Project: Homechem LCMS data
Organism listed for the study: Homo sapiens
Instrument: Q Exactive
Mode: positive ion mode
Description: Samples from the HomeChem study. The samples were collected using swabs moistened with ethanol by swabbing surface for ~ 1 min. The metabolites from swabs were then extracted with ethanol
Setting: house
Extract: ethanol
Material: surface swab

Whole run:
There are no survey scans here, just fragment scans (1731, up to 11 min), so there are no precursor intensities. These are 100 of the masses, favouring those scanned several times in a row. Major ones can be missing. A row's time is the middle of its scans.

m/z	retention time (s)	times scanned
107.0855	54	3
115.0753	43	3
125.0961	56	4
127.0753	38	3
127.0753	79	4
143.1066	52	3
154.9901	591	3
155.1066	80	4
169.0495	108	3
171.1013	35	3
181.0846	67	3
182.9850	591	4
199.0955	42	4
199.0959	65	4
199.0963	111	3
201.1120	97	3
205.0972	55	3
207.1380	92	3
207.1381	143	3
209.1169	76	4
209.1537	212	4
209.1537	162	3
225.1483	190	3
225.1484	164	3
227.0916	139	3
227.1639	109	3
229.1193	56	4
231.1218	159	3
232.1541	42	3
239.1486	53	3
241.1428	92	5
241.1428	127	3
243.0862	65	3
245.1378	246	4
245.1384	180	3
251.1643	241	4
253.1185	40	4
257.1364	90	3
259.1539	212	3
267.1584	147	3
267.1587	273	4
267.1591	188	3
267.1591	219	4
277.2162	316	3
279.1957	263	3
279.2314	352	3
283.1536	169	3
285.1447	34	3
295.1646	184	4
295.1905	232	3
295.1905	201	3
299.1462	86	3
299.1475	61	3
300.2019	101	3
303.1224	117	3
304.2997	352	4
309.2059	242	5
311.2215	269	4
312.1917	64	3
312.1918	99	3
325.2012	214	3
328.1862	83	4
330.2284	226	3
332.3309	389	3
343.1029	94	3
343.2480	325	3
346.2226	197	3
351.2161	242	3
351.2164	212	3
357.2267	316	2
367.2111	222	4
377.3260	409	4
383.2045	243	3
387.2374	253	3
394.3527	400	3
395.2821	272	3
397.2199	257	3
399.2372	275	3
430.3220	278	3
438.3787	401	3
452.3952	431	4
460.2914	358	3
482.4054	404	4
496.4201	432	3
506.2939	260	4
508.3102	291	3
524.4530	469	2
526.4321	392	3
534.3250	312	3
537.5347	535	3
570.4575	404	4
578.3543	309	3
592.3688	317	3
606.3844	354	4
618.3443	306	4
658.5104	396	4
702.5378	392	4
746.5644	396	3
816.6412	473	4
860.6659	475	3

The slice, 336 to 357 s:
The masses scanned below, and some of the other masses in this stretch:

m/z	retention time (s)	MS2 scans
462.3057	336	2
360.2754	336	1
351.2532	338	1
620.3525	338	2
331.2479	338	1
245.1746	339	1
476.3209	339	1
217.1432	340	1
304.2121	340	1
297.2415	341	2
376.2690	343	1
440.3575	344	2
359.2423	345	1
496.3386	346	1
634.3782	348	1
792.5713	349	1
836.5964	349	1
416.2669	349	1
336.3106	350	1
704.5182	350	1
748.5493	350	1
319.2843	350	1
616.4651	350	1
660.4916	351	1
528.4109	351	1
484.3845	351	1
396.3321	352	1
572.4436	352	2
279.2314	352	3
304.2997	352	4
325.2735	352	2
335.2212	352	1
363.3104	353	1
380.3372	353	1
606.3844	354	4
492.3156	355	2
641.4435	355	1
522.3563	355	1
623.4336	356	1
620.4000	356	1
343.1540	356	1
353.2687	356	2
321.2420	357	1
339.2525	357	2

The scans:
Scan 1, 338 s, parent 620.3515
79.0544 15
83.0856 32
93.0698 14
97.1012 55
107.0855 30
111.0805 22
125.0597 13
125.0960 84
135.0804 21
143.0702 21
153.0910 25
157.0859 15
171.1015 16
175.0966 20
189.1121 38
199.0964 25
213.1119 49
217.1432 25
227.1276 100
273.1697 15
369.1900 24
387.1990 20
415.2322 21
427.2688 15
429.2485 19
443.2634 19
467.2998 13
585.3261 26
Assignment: Low-mass fragments fit 171.1015 C9H15O3+, 157.0859 C8H13O3+, 143.0702 C7H11O3+, 125.0597 C7H9O2+, 111.0805 C7H11O+, 107.0855 C8H11+, 97.1012 C7H13+, 93.0698 C7H9+, 83.0856 C6H11+, 79.0544 C6H7+.

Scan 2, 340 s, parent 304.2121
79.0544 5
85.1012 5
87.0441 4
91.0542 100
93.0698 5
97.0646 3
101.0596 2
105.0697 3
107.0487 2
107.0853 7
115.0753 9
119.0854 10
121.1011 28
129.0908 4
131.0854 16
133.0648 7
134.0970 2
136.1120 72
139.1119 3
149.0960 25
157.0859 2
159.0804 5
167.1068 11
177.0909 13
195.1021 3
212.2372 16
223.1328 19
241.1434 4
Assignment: Composition C15H30NO5+; not identified further. A better scan would help confirm this.
Assigned peaks:
223.1328: C13H19O3+
167.1068: C10H15O2+
159.0804: C11H11O+
149.0960: C10H13O+
133.0648: C9H9O+
131.0854: C10H11+
121.1011: C9H13+
119.0854: C9H11+
115.0753: C6H11O2+ (loss of C9H19NO3)
107.0853: C8H11+
93.0698: C7H9+
91.0542: C7H7+
85.1012: C6H13+
79.0544: C6H7+

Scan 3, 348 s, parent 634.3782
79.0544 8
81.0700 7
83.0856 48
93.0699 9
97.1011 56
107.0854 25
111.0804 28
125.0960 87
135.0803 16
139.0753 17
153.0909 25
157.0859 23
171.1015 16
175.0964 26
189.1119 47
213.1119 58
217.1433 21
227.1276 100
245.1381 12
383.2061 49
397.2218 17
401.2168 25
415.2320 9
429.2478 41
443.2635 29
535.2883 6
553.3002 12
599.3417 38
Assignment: C31H56NO12+; most likely C31H52O12 as [M+NH4]+. No structure assigned.
Assigned peaks:
599.3417: C31H51O11+ (loss of H2O + NH3)
553.3002: C29H45O10+
535.2883: C29H43O9+
443.2635: C23H39O8+ (loss of C8H17NO4)
429.2478: C22H37O8+
415.2320: C21H35O8+
401.2168: C20H33O8+
397.2218: C21H33O7+
383.2061: C20H31O7+
245.1381: C12H21O5+
227.1276: C12H19O4+
217.1433: C11H21O4+
213.1119: C11H17O4+
189.1119: C9H17O4+
175.0964: C8H15O4+
171.1015: C9H15O3+
157.0859: C8H13O3+
153.0909: C9H13O2+
139.0753: C8H11O2+
111.0804: C7H11O+
107.0854: C8H11+
97.1011: C7H13+
93.0699: C7H9+
83.0856: C6H11+
81.0700: C6H9+
79.0544: C6H7+

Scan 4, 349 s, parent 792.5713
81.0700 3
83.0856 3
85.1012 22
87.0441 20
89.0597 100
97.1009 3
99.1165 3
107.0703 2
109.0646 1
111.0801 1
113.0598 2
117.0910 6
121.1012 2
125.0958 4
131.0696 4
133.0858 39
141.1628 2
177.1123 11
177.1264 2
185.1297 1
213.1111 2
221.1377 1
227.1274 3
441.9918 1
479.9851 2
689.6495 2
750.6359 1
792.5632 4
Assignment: Best ion formula, uncertain: C38H82NO15+. A better scan would help confirm this.
Chance of each structure for C38H78O15 [M+NH4]+:
CCCCCCCCCCOCCOCCOCCOCCOCCOCCOCCOCCOCCOCCOCCOCCOCCOCCO (0.43)
other (0.57)
Assigned peaks:
792.5632: C38H82NO15+ precursor
177.1123: C8H17O4+
133.0858: C6H13O3+
117.0910: C6H13O2+
89.0597: C4H9O2+
87.0441: C4H7O2+
85.1012: C6H13+

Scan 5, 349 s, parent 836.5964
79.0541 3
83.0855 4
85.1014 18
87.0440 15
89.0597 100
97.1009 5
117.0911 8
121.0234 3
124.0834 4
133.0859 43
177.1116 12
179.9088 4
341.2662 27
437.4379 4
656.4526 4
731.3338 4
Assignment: Tentatively CCCCCCCCCCOCCOCCOCCOCCOCCOCCOCCOCCOCCOCCOCCOCCOCCOCCOCCO or a related isomer (C40H82O16, [M+NH4]+). Likely class: Organooxygen compounds. A better scan would help confirm this.
Chance of each structure for C40H82O16 [M+NH4]+:
CCCCCCCCCCOCCOCCOCCOCCOCCOCCOCCOCCOCCOCCOCCOCCOCCOCCOCCO (0.35)
other (0.65)
Assigned peaks:
177.1116: C8H17O4+
133.0859: C6H13O3+
117.0911: C6H13O2+
97.1009: C7H13+
89.0597: C4H9O2+
87.0440: C4H7O2+
85.1014: C6H13+
83.0855: C6H11+

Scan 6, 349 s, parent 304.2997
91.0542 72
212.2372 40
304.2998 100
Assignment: Benzododecinium, CCCCCCCCCCCC[N+](C)(C)Cc1ccccc1 or a close isomer (C21H38N, [M]+). Likely class: Benzene and substituted derivatives.
Assigned peaks:
304.2998: C21H38N+ precursor
212.2372: C14H30N+ (loss of C7H8)
91.0542: C7H7+

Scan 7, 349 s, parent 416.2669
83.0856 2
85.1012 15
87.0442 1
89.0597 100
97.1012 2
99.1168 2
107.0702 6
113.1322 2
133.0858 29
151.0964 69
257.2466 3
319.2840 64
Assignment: Likely 2-[2-(2-dodecoxyethoxy)ethoxy]ethyl hydrogen sulfate, CCCCCCCCCCCCOCCOCCOCCOS(=O)(=O)O or a close isomer (C18H38O7S, [M+NH4]+).
Assigned peaks:
319.2840: C18H39O4+ (loss of H3NO3S)
151.0964: C6H15O4+
133.0858: C6H13O3+
107.0702: C4H11O3+
89.0597: C4H9O2+
85.1012: C6H13+

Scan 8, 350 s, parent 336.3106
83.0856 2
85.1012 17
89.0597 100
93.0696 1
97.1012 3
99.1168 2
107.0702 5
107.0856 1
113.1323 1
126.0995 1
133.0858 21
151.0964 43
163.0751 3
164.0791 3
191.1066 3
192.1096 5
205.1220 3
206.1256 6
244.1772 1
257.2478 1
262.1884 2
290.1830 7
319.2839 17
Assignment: Likely Triethylene Glycol Monododecyl Ether, CCCCCCCCCCCCOCCOCCOCCO or a close isomer (C18H38O4, [M+NH4]+).
Assigned peaks:
319.2839: C18H39O4+ (loss of NH3)
151.0964: C6H15O4+ (loss of C12H27N)
107.0702: C4H11O3+
85.1012: C6H13+

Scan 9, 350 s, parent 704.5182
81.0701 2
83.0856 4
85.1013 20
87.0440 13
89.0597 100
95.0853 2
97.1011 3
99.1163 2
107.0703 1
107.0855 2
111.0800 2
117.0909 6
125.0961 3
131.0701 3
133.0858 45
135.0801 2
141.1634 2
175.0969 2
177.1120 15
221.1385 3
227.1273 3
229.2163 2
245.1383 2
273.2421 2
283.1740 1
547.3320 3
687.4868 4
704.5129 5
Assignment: Tentatively CCCCCCCCCCOCCOCCOCCOCCOCCOCCOCCOCCOCCOCCOCCOCCO or a related isomer (C34H70O13, [M+NH4]+).
Assigned peaks:
704.5129: C34H74NO13+ precursor
177.1120: C8H17O4+
133.0858: C6H13O3+
117.0909: C6H13O2+
89.0597: C4H9O2+
87.0440: C4H7O2+
85.1013: C6H13+

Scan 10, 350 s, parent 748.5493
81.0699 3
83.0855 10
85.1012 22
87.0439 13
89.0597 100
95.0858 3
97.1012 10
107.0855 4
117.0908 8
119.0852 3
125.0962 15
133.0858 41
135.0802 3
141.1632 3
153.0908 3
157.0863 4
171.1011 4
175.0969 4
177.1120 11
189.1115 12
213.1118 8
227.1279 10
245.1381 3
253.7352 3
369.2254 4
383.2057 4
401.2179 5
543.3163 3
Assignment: Candidate ion formulas, none certain: C40H79NO9P+ 0.76. If right, neutral C40H78NO9P, [M+H]+. If C40H79NO9P+: assigned product ions: 369.2254 C20H33O6+, 227.1279 C12H19O4+, 213.1118 C11H17O4+, 189.1115 C9H17O4+, 157.0863 C8H13O3+, 117.0908 C6H13O2+, 97.1012 C7H13+, 87.0439 C4H7O2+, 85.1012 C6H13+, 83.0855 C6H11+.

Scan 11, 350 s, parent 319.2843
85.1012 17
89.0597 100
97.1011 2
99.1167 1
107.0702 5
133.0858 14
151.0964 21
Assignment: Comes out with scan 8, and the two masses fit one molecule, C18H38O4, as [M+NH4]+ there and [M+H]+ here. Neutral formula C18H38O4 ([M+H]+); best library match Triethylene Glycol Monododecyl Ether, SMILES CCCCCCCCCCCCOCCOCCOCCO. Chain, branch and double-bond positions are not determined.
Assigned peaks:
151.0964: C6H15O4+ (loss of C12H24)
107.0702: C4H11O3+
99.1167: C7H15+
97.1011: C7H13+
85.1012: C6H13+

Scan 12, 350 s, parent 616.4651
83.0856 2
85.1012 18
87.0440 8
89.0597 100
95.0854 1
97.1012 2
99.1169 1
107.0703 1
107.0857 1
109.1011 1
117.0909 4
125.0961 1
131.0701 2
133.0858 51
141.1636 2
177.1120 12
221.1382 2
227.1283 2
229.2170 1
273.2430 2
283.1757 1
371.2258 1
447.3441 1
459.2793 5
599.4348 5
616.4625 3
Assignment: Tentatively CCCCCCCCCCOCCOCCOCCOCCOCCOCCOCCOCCOCCOCCO or a related isomer (C30H62O11, [M+NH4]+). Likely class: Organooxygen compounds.
Assigned peaks:
616.4625: C30H66NO11+ precursor
599.4348: C30H63O11+ (loss of NH3)
459.2793: C20H43O11+ (loss of C10H23N)
177.1120: C8H17O4+
133.0858: C6H13O3+
117.0909: C6H13O2+
89.0597: C4H9O2+
87.0440: C4H7O2+
85.1012: C6H13+

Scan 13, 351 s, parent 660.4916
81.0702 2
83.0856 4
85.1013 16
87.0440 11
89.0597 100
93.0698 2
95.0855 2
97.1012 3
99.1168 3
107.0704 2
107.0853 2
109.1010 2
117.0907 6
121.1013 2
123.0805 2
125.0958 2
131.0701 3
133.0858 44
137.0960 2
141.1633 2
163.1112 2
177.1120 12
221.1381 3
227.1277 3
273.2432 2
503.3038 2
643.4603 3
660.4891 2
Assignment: Tentatively CCCCCCCCCCOCCOCCOCCOCCOCCOCCOCCOCCOCCOCCOCCO or a related isomer (C32H66O12, [M+NH4]+). Likely class: Organooxygen compounds.
Assigned peaks:
660.4891: C32H70NO12+ precursor
177.1120: C8H17O4+
133.0858: C6H13O3+
117.0907: C6H13O2+
89.0597: C4H9O2+
87.0440: C4H7O2+
85.1013: C6H13+
83.0856: C6H11+

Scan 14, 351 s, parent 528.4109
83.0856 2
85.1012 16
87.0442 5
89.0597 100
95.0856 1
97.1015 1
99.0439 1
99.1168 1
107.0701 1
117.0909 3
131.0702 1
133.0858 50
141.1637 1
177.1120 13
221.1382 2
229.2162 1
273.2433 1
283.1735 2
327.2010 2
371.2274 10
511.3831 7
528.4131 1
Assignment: Tentatively CCCCCCCCCCOCCOCCOCCOCCOCCOCCOCCOCCO or a related isomer (C26H54O9, [M+NH4]+). Likely class: Organooxygen compounds.
Assigned peaks:
528.4131: C26H58NO9+ precursor
511.3831: C26H55O9+ (loss of NH3)
371.2274: C16H35O9+ (loss of C10H23N)
177.1120: C8H17O4+
133.0858: C6H13O3+
89.0597: C4H9O2+
87.0442: C4H7O2+
85.1012: C6H13+

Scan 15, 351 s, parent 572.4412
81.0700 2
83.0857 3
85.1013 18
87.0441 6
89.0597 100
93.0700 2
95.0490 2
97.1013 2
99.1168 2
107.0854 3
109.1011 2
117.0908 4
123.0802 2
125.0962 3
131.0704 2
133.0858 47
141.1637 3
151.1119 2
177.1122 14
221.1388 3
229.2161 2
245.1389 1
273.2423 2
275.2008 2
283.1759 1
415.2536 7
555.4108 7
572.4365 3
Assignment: Low-mass fragments fit 133.0858 C6H13O3+, 89.0597 C4H9O2+, 87.0441 C4H7O2+, 85.1013 C6H13+. Commonly read as 133.0858 (polyethylene glycol unit), 89.0597 (polyethylene glycol unit), though other structures fit.

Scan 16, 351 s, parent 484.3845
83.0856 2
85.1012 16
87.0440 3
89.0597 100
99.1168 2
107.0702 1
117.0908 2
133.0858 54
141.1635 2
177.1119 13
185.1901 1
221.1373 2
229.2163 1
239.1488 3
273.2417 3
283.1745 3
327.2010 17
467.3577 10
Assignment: Tentatively CCCCCCCCCCOCCOCCOCCOCCOCCOCCOCCO or a related isomer (C24H50O8, [M+NH4]+). Likely class: Organooxygen compounds.
Assigned peaks:
467.3577: C24H51O8+ (loss of NH3)
327.2010: C14H31O8+ (loss of C10H23N)
177.1119: C8H17O4+
133.0858: C6H13O3+
89.0597: C4H9O2+
85.1012: C6H13+

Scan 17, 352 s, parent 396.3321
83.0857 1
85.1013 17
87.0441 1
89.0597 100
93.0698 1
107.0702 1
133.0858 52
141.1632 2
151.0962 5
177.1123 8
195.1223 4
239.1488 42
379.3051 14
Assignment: Tentatively 2-[2-[2-[2-(2-decoxyethoxy)ethoxy]ethoxy]ethoxy]ethanol, CCCCCCCCCCOCCOCCOCCOCCOCCO or a related isomer (C20H42O6, [M+NH4]+). Likely class: Organooxygen compounds.
Assigned peaks:
379.3051: C20H43O6+ (loss of NH3)
239.1488: C10H23O6+ (loss of C10H23N)
195.1223: C8H19O5+
177.1123: C8H17O4+
151.0962: C6H15O4+
133.0858: C6H13O3+
89.0597: C4H9O2+
85.1013: C6H13+

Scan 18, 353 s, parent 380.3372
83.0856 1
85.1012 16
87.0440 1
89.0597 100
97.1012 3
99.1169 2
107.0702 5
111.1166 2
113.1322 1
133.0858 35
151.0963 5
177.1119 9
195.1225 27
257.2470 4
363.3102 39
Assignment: Likely 3,6,9,12-Tetraoxatetracosan-1-ol, CCCCCCCCCCCCOCCOCCOCCOCCO or a close isomer (C20H42O5, [M+NH4]+).
Assigned peaks:
363.3102: C20H43O5+ (loss of NH3)
195.1225: C8H19O5+ (loss of C12H27N)
151.0963: C6H15O4+
107.0702: C4H11O3+
85.1012: C6H13+

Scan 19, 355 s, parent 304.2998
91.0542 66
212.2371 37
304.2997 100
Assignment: Benzododecinium, CCCCCCCCCCCC[N+](C)(C)Cc1ccccc1 or a close isomer (C21H38N, [M]+).
Assigned peaks:
304.2997: C21H38N+ precursor
212.2371: C14H30N+ (loss of C7H8)
91.0542: C7H7+

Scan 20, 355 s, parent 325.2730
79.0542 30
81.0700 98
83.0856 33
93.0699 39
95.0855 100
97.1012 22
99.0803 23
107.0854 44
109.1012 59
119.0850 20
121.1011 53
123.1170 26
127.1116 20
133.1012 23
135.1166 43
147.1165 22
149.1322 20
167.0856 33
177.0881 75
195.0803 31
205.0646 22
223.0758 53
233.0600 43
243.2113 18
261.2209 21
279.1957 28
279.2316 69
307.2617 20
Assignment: C20H37O3+; most likely C20H36O3 as [M+H]+. No structure assigned. Likely class: Fatty Acyls.
Assigned peaks:
307.2617: C20H35O2+ (loss of H2O)
279.2316: C18H31O2+ (loss of C2H6O)
261.2209: C18H29O+
243.2113: C18H27+
149.1322: C11H17+ (loss of C9H20O3)
147.1165: C11H15+
135.1166: C10H15+ (loss of C10H22O3)
133.1012: C10H13+
127.1116: C8H15O+ (loss of C12H22O2)
123.1170: C9H15+
121.1011: C9H13+
119.0850: C9H11+
109.1012: C8H13+
107.0854: C8H11+
99.0803: C6H11O+
97.1012: C7H13+
95.0855: C7H11+
93.0699: C7H9+
83.0856: C6H11+
81.0700: C6H9+
79.0542: C6H7+

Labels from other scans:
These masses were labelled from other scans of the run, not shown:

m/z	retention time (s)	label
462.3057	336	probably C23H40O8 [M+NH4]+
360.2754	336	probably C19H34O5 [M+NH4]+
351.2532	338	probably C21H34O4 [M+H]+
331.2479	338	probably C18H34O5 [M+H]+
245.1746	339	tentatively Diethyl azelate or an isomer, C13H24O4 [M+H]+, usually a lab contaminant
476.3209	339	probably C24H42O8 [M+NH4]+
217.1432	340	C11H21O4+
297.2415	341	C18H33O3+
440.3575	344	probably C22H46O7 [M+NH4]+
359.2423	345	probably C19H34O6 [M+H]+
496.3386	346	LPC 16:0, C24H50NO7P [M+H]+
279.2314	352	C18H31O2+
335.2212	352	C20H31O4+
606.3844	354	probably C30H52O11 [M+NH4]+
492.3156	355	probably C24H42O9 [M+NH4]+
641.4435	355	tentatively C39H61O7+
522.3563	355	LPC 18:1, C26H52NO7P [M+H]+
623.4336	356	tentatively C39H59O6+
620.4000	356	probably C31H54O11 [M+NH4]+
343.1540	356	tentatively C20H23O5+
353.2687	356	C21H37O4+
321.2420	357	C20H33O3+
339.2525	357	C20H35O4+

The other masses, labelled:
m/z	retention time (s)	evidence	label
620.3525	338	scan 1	no label
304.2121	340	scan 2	probably C15H30NO5+
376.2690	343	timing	probably [M+NH4]+ of the molecule that gives 359.2423 (C19H34O6)
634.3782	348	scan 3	probably C31H52O12 [M+NH4]+
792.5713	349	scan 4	tentatively C38H82NO15+
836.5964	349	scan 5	tentatively CCCCCCCCCCOCCOCCOCCOCCOCCOCCOCCOCCOCCOCCOCCOCCOCCOCCOCCO or an isomer, C40H82O16 [M+NH4]+, usually a lab contaminant
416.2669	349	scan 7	likely 2-[2-(2-dodecoxyethoxy)ethoxy]ethyl hydrogen sulfate or an isomer, C18H38O7S [M+NH4]+, usually a lab contaminant
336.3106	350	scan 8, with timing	probably [M+NH4]+ of the molecule that gives 319.2843 (putatively Triethylene Glycol Monododecyl Ether or an isomer), usually a lab contaminant
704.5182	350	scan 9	tentatively CCCCCCCCCCOCCOCCOCCOCCOCCOCCOCCOCCOCCOCCOCCOCCO or an isomer, C34H70O13 [M+NH4]+, usually a lab contaminant
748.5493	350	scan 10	no label
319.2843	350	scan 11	putatively Triethylene Glycol Monododecyl Ether or an isomer, C18H38O4 [M+H]+, usually a lab contaminant
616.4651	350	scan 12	tentatively CCCCCCCCCCOCCOCCOCCOCCOCCOCCOCCOCCOCCOCCO or an isomer, C30H62O11 [M+NH4]+, usually a lab contaminant
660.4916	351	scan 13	tentatively CCCCCCCCCCOCCOCCOCCOCCOCCOCCOCCOCCOCCOCCOCCO or an isomer, C32H66O12 [M+NH4]+, usually a lab contaminant
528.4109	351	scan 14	tentatively CCCCCCCCCCOCCOCCOCCOCCOCCOCCOCCOCCO or an isomer, C26H54O9 [M+NH4]+, usually a lab contaminant
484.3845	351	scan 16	tentatively CCCCCCCCCCOCCOCCOCCOCCOCCOCCOCCO or an isomer, C24H50O8 [M+NH4]+, usually a lab contaminant
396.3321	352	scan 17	tentatively 2-[2-[2-[2-(2-decoxyethoxy)ethoxy]ethoxy]ethoxy]ethanol or an isomer, C20H42O6 [M+NH4]+, usually a lab contaminant
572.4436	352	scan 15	no label
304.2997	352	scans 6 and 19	Benzododecinium or an isomer, C21H38N [M]+, usually a lab contaminant
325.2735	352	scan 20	probably C20H36O3 [M+H]+
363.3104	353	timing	probably [M+H]+ of the molecule that gives 380.3372 (likely 3,6,9,12-Tetraoxatetracosan-1-ol or an isomer), usually a lab contaminant
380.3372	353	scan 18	likely 3,6,9,12-Tetraoxatetracosan-1-ol or an isomer, C20H42O5 [M+NH4]+, usually a lab contaminant

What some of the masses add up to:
- At 345 s, 2 masses probably come from one molecule, C19H34O6: 359.2423 [M+H]+ and 376.2690 [M+NH4]+.
- At 350 s, 2 masses probably come from one molecule, putatively Triethylene Glycol Monododecyl Ether or an isomer (C18H38O4), usually a lab contaminant: 319.2843 [M+H]+ and 336.3106 [M+NH4]+.
- At 353 s, 2 masses probably come from one molecule, likely 3,6,9,12-Tetraoxatetracosan-1-ol or an isomer (C20H42O5), usually a lab contaminant: 380.3372 [M+NH4]+ and 363.3104 [M+H]+.